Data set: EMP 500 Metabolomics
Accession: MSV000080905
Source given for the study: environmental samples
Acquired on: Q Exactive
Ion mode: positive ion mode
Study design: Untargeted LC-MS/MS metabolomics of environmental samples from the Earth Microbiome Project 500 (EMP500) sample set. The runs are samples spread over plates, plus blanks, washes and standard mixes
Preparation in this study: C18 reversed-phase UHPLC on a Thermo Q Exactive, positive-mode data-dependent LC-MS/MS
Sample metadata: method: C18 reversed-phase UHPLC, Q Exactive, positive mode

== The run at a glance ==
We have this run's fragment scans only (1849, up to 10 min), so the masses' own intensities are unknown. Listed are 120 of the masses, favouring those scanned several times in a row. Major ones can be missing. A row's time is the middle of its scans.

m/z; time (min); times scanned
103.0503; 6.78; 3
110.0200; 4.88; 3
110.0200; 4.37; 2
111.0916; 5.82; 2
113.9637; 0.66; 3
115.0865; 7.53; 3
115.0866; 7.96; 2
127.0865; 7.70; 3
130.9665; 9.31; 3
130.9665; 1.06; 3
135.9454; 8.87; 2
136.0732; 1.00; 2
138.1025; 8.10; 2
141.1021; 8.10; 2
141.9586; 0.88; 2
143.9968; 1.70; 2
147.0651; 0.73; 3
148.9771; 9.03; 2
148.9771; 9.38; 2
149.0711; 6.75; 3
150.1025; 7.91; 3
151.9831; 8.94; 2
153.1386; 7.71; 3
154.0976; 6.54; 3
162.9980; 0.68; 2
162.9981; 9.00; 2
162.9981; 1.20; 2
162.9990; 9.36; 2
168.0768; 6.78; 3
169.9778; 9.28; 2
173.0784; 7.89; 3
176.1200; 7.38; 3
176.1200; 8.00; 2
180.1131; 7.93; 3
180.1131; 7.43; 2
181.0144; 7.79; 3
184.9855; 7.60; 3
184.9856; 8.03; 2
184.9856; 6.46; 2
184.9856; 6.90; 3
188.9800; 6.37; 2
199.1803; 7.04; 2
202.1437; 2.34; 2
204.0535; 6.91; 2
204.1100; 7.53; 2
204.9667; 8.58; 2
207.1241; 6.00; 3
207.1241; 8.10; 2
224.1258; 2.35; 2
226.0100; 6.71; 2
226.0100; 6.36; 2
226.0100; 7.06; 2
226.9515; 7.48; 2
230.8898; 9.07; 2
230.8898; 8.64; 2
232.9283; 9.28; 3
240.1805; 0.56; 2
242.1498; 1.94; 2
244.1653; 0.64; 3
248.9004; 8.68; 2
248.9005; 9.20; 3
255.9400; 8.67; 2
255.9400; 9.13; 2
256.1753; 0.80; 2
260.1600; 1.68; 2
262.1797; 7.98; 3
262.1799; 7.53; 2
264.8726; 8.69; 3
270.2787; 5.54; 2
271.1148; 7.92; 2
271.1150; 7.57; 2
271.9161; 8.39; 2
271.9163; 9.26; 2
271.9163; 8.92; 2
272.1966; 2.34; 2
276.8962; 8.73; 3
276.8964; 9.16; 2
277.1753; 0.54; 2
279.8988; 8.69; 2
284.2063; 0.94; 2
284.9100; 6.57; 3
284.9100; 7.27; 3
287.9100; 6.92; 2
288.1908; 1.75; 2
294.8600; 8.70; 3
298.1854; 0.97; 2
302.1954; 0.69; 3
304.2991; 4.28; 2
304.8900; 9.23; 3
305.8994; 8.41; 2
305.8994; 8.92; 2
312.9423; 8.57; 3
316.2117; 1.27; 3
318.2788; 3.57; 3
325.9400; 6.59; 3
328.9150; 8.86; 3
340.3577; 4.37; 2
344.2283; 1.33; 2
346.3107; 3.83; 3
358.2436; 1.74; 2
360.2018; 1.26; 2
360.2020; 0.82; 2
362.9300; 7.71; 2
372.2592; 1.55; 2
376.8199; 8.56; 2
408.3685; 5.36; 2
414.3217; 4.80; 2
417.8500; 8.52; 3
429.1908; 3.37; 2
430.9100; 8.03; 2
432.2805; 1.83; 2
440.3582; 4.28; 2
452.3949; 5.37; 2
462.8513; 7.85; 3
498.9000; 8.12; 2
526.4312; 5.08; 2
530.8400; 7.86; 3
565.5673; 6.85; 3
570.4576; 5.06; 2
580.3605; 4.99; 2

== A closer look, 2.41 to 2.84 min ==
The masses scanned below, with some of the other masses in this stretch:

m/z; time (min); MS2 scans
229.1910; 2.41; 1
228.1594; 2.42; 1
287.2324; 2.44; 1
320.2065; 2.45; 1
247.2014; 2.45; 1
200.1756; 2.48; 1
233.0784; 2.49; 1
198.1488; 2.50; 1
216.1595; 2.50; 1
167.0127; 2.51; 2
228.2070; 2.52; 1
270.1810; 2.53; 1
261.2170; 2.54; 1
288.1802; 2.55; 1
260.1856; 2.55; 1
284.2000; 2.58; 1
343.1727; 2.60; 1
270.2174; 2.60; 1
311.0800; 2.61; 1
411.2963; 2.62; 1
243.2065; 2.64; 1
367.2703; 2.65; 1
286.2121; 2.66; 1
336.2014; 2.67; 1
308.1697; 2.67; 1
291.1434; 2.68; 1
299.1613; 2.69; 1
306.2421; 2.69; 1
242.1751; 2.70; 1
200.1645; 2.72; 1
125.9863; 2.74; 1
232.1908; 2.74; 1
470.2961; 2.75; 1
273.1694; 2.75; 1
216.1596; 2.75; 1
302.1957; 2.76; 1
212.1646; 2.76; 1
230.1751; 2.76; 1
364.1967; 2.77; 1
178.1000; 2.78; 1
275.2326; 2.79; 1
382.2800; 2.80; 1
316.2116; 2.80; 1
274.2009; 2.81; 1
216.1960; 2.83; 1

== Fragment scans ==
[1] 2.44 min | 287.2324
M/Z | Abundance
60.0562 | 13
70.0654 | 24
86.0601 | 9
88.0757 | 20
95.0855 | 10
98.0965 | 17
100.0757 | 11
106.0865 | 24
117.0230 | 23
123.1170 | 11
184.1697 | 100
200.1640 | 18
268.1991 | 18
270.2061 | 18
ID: Composition C15H31N2O3+; not identified further. Confidence 0.98.
Possible structures for C15H30N2O3 [M+H]+ (probability): carboxymethyl-dimethyl-[3-(octanoylamino)propyl]azanium, CCCCCCCC(=O)NCCC[N+](C)(C)CC(=O)[O-] (21%) | something else (79%)

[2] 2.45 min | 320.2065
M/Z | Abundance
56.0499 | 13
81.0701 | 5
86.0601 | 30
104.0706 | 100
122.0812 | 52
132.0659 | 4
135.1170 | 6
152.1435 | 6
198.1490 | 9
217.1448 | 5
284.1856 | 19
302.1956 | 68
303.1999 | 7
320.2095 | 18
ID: C15H30NO6+; most likely C15H29NO6 as [M+H]+. No structure assigned. Confidence 0.96. Likely class: Fatty Acyls.
Possible structures for C15H29NO6 [M+H]+ (probability): O=C(O)CCCCCCCCCC(=O)NC(CO)(CO)CO (in silico) (20%) | something else (80%)

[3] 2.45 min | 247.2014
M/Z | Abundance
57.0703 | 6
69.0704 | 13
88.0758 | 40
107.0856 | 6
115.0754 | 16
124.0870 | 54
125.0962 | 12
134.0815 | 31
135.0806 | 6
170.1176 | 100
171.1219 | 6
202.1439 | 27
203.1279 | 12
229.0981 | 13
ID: Mass differences fit C2H7N to 202.1439. Best ion formula, uncertain: C12H27N2O3+. Confidence 0.53.

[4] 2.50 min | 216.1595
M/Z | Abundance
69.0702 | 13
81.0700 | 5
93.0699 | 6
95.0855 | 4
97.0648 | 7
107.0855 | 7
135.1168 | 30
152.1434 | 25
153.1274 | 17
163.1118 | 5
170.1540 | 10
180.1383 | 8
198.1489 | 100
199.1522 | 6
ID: Assigned product ions: 198.1489 C11H20NO2+, 170.1540 C10H20NO+, 153.1274 C10H17O+, 152.1434 C10H18N+, 135.1168 C10H15+, 69.0702 C5H9+. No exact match. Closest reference: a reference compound, CCCC(C)CC(CN)CC(=O)O ([M+H]+ 188.1645), shifted by +27.9949 (+CO). 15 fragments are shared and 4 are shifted. Ion C11H22NO3+, neutral C11H21NO3. The scaffold is a hypothesis.

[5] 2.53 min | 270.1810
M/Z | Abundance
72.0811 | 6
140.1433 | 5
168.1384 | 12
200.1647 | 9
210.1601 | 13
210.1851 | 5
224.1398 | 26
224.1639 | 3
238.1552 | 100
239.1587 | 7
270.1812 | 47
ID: Composition C13H24N3O3+; not identified further. This ion alone may not settle the call. Confidence 0.92.

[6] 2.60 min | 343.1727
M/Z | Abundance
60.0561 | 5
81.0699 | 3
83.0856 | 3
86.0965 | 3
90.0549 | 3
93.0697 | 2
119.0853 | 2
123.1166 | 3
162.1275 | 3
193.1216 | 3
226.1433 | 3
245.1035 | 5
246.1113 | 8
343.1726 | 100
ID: Fragments with one fitting formula: 162.1275 C11H16N+, 123.1166 C9H15+, 90.0549 C3H8NO2+, 83.0856 C6H11+, 81.0699 C6H9+. No formula scored well. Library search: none.

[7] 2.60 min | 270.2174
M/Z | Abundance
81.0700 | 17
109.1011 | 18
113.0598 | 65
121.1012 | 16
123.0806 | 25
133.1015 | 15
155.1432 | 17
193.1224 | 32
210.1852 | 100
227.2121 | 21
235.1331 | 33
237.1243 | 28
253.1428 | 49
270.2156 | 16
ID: Mass differences fit HNCO to 227.2121. C14H28N3O2+; most likely C14H27N3O2 as [M+H]+. No structure assigned. A better scan would help confirm this. Confidence 0.83.

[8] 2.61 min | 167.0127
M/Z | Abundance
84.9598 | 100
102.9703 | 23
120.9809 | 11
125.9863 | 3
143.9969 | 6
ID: Probably not a sample metabolite as such: calcium adduct ion, CaC5H7N2O2+. Confidence 0.89.

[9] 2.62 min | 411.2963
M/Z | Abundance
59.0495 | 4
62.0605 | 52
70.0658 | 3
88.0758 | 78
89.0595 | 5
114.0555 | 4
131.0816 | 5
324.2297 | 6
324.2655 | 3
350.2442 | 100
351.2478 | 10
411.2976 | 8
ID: Fragments with one fitting formula: 88.0758 C4H10NO+, 62.0605 C2H8NO+. Candidate ion formulas, none certain: C21H39N4O4+, score 0.32. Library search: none.

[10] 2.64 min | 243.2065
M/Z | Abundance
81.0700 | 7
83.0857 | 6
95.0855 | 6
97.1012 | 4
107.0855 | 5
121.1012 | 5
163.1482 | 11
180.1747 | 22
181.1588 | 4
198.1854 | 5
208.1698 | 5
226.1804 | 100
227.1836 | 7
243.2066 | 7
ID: C13H27N2O2+; most likely C13H26N2O2 as [M+H]+. No structure assigned. Confidence 0.88. Likely class: Fatty Acyls.
Possible structures for C13H26N2O2 [M+H]+ (probability): tridecanediamide, NC(=O)CCCCCCCCCCCC(N)=O (39%) | something else (61%)

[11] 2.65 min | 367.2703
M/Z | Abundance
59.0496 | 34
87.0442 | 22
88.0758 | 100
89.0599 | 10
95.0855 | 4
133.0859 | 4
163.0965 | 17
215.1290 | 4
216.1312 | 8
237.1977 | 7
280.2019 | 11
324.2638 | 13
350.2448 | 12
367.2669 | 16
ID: C19H35N4O3+; most likely C19H34N4O3 as [M+H]+. No structure assigned. Confidence 0.82.

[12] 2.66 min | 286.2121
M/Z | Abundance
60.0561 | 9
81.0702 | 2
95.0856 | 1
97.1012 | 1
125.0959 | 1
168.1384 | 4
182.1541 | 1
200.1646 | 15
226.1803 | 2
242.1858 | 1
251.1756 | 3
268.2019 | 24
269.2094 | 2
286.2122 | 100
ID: Fragment formulas: 268.2019 C14H26N3O2+, 200.1646 C11H22NO2+, 168.1384 C10H18NO+. C14H28N3O3+; most likely C14H27N3O3 as [M+H]+. No structure assigned. Confidence 0.81.

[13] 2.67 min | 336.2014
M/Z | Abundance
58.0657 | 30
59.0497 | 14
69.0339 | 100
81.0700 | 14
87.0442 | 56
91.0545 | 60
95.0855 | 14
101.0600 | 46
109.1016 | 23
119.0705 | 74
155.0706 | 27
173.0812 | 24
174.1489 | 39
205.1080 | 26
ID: Mass differences fit C6H10O5 to 174.1489. Best ion formula, uncertain: C15H30NO7+. Confidence 0.64.

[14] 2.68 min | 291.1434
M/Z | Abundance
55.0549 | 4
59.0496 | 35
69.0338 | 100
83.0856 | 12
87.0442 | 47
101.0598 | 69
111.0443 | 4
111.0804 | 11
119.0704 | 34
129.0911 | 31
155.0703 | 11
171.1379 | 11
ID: Mass differences fit C6H10O5 to 129.0911, C6H12O6 to 111.0804. Peaks explained: 101.0598 C5H9O2+, 87.0442 C4H7O2+, 69.0338 C4H5O+, 59.0496 C3H7O+. Tentatively COC(=O)CC(C)OC(=O)CC(C)OC(=O)CC(C)O (C13H22O7, [M+H]+). Confidence 0.51. Likely class: Carboxylic acids and derivatives.
Possible structures for C13H22O7 [M+H]+ (probability): COC(=O)CC(C)OC(=O)CC(C)OC(=O)CC(C)O (51%) | 3-[3-(4-hydroxybutanoyloxy)pentanoyloxy]butanoic acid, CCC(CC(=O)OC(C)CC(=O)O)OC(=O)CCCO (4%) | something else (45%)

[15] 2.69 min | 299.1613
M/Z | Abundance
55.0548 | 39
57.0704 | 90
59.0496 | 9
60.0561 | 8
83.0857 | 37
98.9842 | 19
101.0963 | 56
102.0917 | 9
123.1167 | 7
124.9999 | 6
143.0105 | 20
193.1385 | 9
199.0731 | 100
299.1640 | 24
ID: [M+H]+, C12H27O6P, C(COCCCC)OP(=O)(O)OCCOCCCC, Bis(2-butoxyethyl) hydrogen phosphate [level 2]

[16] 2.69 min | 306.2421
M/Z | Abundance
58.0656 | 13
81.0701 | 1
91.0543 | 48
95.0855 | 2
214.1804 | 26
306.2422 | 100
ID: Composition C19H32NO2+; not identified further. Confidence 1.00. Likely class: Benzene and substituted derivatives.

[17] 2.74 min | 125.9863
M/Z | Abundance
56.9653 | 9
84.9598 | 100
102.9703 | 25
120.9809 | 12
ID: Probably not a sample metabolite as such: calcium adduct ion, CaC3H4NO2+. Confidence 0.65.

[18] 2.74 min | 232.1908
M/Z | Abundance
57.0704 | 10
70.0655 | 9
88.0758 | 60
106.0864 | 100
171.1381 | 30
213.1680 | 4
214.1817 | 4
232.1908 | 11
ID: Fragments: 171.1381 C10H19O2+, 106.0864 C4H12NO2+, 88.0758 C4H10NO+, 57.0704 C4H9+. [M+H]+ of C12H25NO3, probably N,N-bis(2-hydroxyethyl)octanamide, CCCCCCCC(=O)N(CCO)CCO. Confidence 0.78. Likely class: Fatty Acyls.
Possible structures for C12H25NO3 [M+H]+ (probability): N,N-bis(2-hydroxyethyl)octanamide, CCCCCCCC(=O)N(CCO)CCO (78%) | something else (22%)

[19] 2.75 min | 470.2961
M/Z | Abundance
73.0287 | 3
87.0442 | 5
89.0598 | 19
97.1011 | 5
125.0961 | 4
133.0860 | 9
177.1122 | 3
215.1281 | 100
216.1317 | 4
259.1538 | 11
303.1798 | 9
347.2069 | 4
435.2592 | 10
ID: C21H44NO10+; most likely C21H40O10 as [M+NH4]+. No structure assigned. Confidence 0.96.
Possible structures for C21H40O10 [M+NH4]+ (probability): O=C(O)CCCCCCCC(=O)OCCOCCOCCOCCOCCOCCO (in silico) (21%) | something else (79%)

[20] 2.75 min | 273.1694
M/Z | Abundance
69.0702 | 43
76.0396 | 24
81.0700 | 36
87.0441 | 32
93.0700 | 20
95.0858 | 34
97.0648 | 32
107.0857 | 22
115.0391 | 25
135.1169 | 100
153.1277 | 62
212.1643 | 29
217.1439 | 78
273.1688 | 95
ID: C14H25O5+; most likely C14H24O5 as [M+H]+. No structure assigned. Confidence 0.83.

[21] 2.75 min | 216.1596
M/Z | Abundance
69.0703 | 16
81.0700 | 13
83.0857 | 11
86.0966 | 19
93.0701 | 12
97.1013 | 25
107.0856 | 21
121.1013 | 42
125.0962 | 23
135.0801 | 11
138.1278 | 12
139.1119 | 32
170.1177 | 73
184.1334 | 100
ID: C11H22NO3+; most likely C11H21NO3 as [M+H]+. No structure assigned. Confidence 0.93. Likely class: Fatty Acyls.

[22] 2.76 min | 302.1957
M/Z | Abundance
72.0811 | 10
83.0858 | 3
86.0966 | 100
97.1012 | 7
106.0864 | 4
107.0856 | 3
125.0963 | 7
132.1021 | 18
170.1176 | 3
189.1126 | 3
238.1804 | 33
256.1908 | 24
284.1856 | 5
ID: Peaks explained: 256.1908 C14H26NO3+, 238.1804 C14H24NO2+, 86.0966 C5H12N+. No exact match. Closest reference: 3-hydroxypentanoyl leucine, CCC(O)CC(=O)NC(CC(C)C)C(=O)O ([M+H]+ 232.1543), shifted by +70.0419 (+C4H6O). (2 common, 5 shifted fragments) That gives C15H27NO5 ([M+H]+). The formula is firmer than the structure.

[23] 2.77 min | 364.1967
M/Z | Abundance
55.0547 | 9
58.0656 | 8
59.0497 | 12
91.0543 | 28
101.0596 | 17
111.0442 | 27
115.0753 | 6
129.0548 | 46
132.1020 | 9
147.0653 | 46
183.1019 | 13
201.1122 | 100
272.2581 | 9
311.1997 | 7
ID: Tentatively 6-[4-(5-carboxypentanoyloxy)butoxy]-6-oxohexanoic acid, O=C(O)CCCCC(=O)OCCCCOC(=O)CCCCC(=O)O (C16H26O8, [M+NH4]+). Confidence 0.59. Likely class: Carboxylic acids and derivatives.
Possible structures for C16H26O8 [M+NH4]+ (probability): 6-[4-(5-carboxypentanoyloxy)butoxy]-6-oxohexanoic acid, O=C(O)CCCCC(=O)OCCCCOC(=O)CCCCC(=O)O (59%) | 6-[3-(5-carboxypentanoyloxy)butoxy]-6-oxohexanoic acid, CC(CCOC(=O)CCCCC(=O)O)OC(=O)CCCCC(=O)O (15%) | something else (26%)

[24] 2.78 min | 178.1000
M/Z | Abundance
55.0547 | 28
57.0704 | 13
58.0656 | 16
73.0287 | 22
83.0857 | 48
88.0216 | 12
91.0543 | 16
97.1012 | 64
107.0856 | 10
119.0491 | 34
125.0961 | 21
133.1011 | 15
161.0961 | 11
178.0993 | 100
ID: Peaks explained: 97.1012 C7H13+, 83.0857 C6H11+, 58.0656 C3H8N+, 57.0704 C4H9+, 55.0547 C4H7+. C8H17ClNO+; most likely C8H16ClNO as [M+H]+. No structure assigned. Confidence 0.84.
Possible structures for C8H16ClNO [M+H]+ (probability): 8-chlorooctanamide, NC(=O)CCCCCCCCl (34%) | 3-chlorooctanamide, CCCCCC(Cl)CC(N)=O (6%) | something else (60%)

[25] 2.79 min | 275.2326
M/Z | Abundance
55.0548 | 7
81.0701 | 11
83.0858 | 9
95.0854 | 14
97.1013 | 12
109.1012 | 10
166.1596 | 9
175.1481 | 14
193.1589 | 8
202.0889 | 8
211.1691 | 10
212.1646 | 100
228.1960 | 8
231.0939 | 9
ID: Fragments with one fitting formula: 109.1012 C8H13+, 97.1013 C7H13+, 95.0854 C7H11+, 83.0858 C6H11+, 55.0548 C4H7+. Candidate ion formulas, none certain: C14H31N2O3+, score 0.40. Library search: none.

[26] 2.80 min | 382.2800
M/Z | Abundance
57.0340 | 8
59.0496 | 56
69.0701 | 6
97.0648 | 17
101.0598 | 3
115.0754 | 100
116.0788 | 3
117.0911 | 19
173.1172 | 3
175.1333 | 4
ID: C18H40NO7+; most likely C18H36O7 as [M+NH4]+. No structure assigned. Confidence 0.98. Likely class: Organooxygen compounds.

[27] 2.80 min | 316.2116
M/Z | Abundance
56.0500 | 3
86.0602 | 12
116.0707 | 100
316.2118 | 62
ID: Best ion formula, uncertain: C16H30NO5+. Confidence 0.77.

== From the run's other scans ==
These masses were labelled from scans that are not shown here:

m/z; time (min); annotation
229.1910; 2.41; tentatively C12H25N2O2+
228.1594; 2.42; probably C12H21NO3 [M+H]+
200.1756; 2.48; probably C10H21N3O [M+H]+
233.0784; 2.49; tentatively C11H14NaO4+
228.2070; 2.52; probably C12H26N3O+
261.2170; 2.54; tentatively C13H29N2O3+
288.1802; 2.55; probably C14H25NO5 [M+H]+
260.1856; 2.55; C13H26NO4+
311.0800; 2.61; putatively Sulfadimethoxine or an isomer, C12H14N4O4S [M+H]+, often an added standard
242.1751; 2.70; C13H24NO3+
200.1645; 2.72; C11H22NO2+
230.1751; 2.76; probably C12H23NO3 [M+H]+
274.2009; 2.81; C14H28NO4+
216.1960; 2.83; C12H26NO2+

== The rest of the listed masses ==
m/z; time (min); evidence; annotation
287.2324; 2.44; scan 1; C15H31N2O3+
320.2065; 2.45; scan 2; probably C15H29NO6 [M+H]+
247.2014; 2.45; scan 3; tentatively C12H27N2O3+
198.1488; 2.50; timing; probably [M+H-H2O]+ of the molecule that gives 216.1595 (C11H21NO3)
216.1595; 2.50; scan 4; probably C11H21NO3 [M+H]+
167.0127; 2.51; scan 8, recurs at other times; probably a calcium adduct ion (perhaps background, or a peak's tail)
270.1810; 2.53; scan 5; probably C13H24N3O3+
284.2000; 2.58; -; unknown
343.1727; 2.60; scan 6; unknown
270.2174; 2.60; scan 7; probably C14H27N3O2 [M+H]+
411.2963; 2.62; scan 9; unknown
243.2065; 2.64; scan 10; probably C13H26N2O2 [M+H]+
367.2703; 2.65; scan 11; probably C19H34N4O3 [M+H]+
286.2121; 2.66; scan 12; probably C14H27N3O3 [M+H]+
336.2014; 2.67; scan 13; tentatively C15H30NO7+
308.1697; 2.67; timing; probably [M+NH4]+ of the molecule that gives 291.1434 (tentatively COC(=O)CC(C)OC(=O)CC(C)OC(=O)CC(C)O)
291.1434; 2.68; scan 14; tentatively COC(=O)CC(C)OC(=O)CC(C)OC(=O)CC(C)O, C13H22O7 [M+H]+
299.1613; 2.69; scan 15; putatively Bis(2-butoxyethyl) hydrogen phosphate, C12H27O6P [M+H]+, usually a lab contaminant
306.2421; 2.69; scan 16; C19H32NO2+
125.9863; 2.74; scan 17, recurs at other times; probably a calcium adduct ion (perhaps background, or a peak's tail)
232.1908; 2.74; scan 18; likely N,N-bis(2-hydroxyethyl)octanamide, C12H25NO3 [M+H]+, usually a lab contaminant
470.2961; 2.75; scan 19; probably C21H40O10 [M+NH4]+
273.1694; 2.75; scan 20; probably C14H24O5 [M+H]+
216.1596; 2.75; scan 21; probably C11H21NO3 [M+H]+
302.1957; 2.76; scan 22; probably C15H27NO5 [M+H]+
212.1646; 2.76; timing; probably [M+H-H2O]+ of the molecule that gives 230.1751 (C12H23NO3)
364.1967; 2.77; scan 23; tentatively 6-[4-(5-carboxypentanoyloxy)butoxy]-6-oxohexanoic acid, C16H26O8 [M+NH4]+, usually a lab contaminant
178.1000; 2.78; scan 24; probably C8H16ClNO [M+H]+
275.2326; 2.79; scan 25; unknown
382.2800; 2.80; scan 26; probably C18H36O7 [M+NH4]+
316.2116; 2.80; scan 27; tentatively C16H30NO5+

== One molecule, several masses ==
- At 2.50 min, 2 masses probably come from one molecule, C11H21NO3: 216.1595 [M+H]+ and 198.1488 [M+H-H2O]+.
- At 2.68 min, 2 masses probably come from one molecule, tentatively COC(=O)CC(C)OC(=O)CC(C)OC(=O)CC(C)O (C13H22O7): 291.1434 [M+H]+ and 308.1697 [M+NH4]+.
- At 2.76 min, 2 masses probably come from one molecule, C12H23NO3: 230.1751 [M+H]+ and 212.1646 [M+H-H2O]+.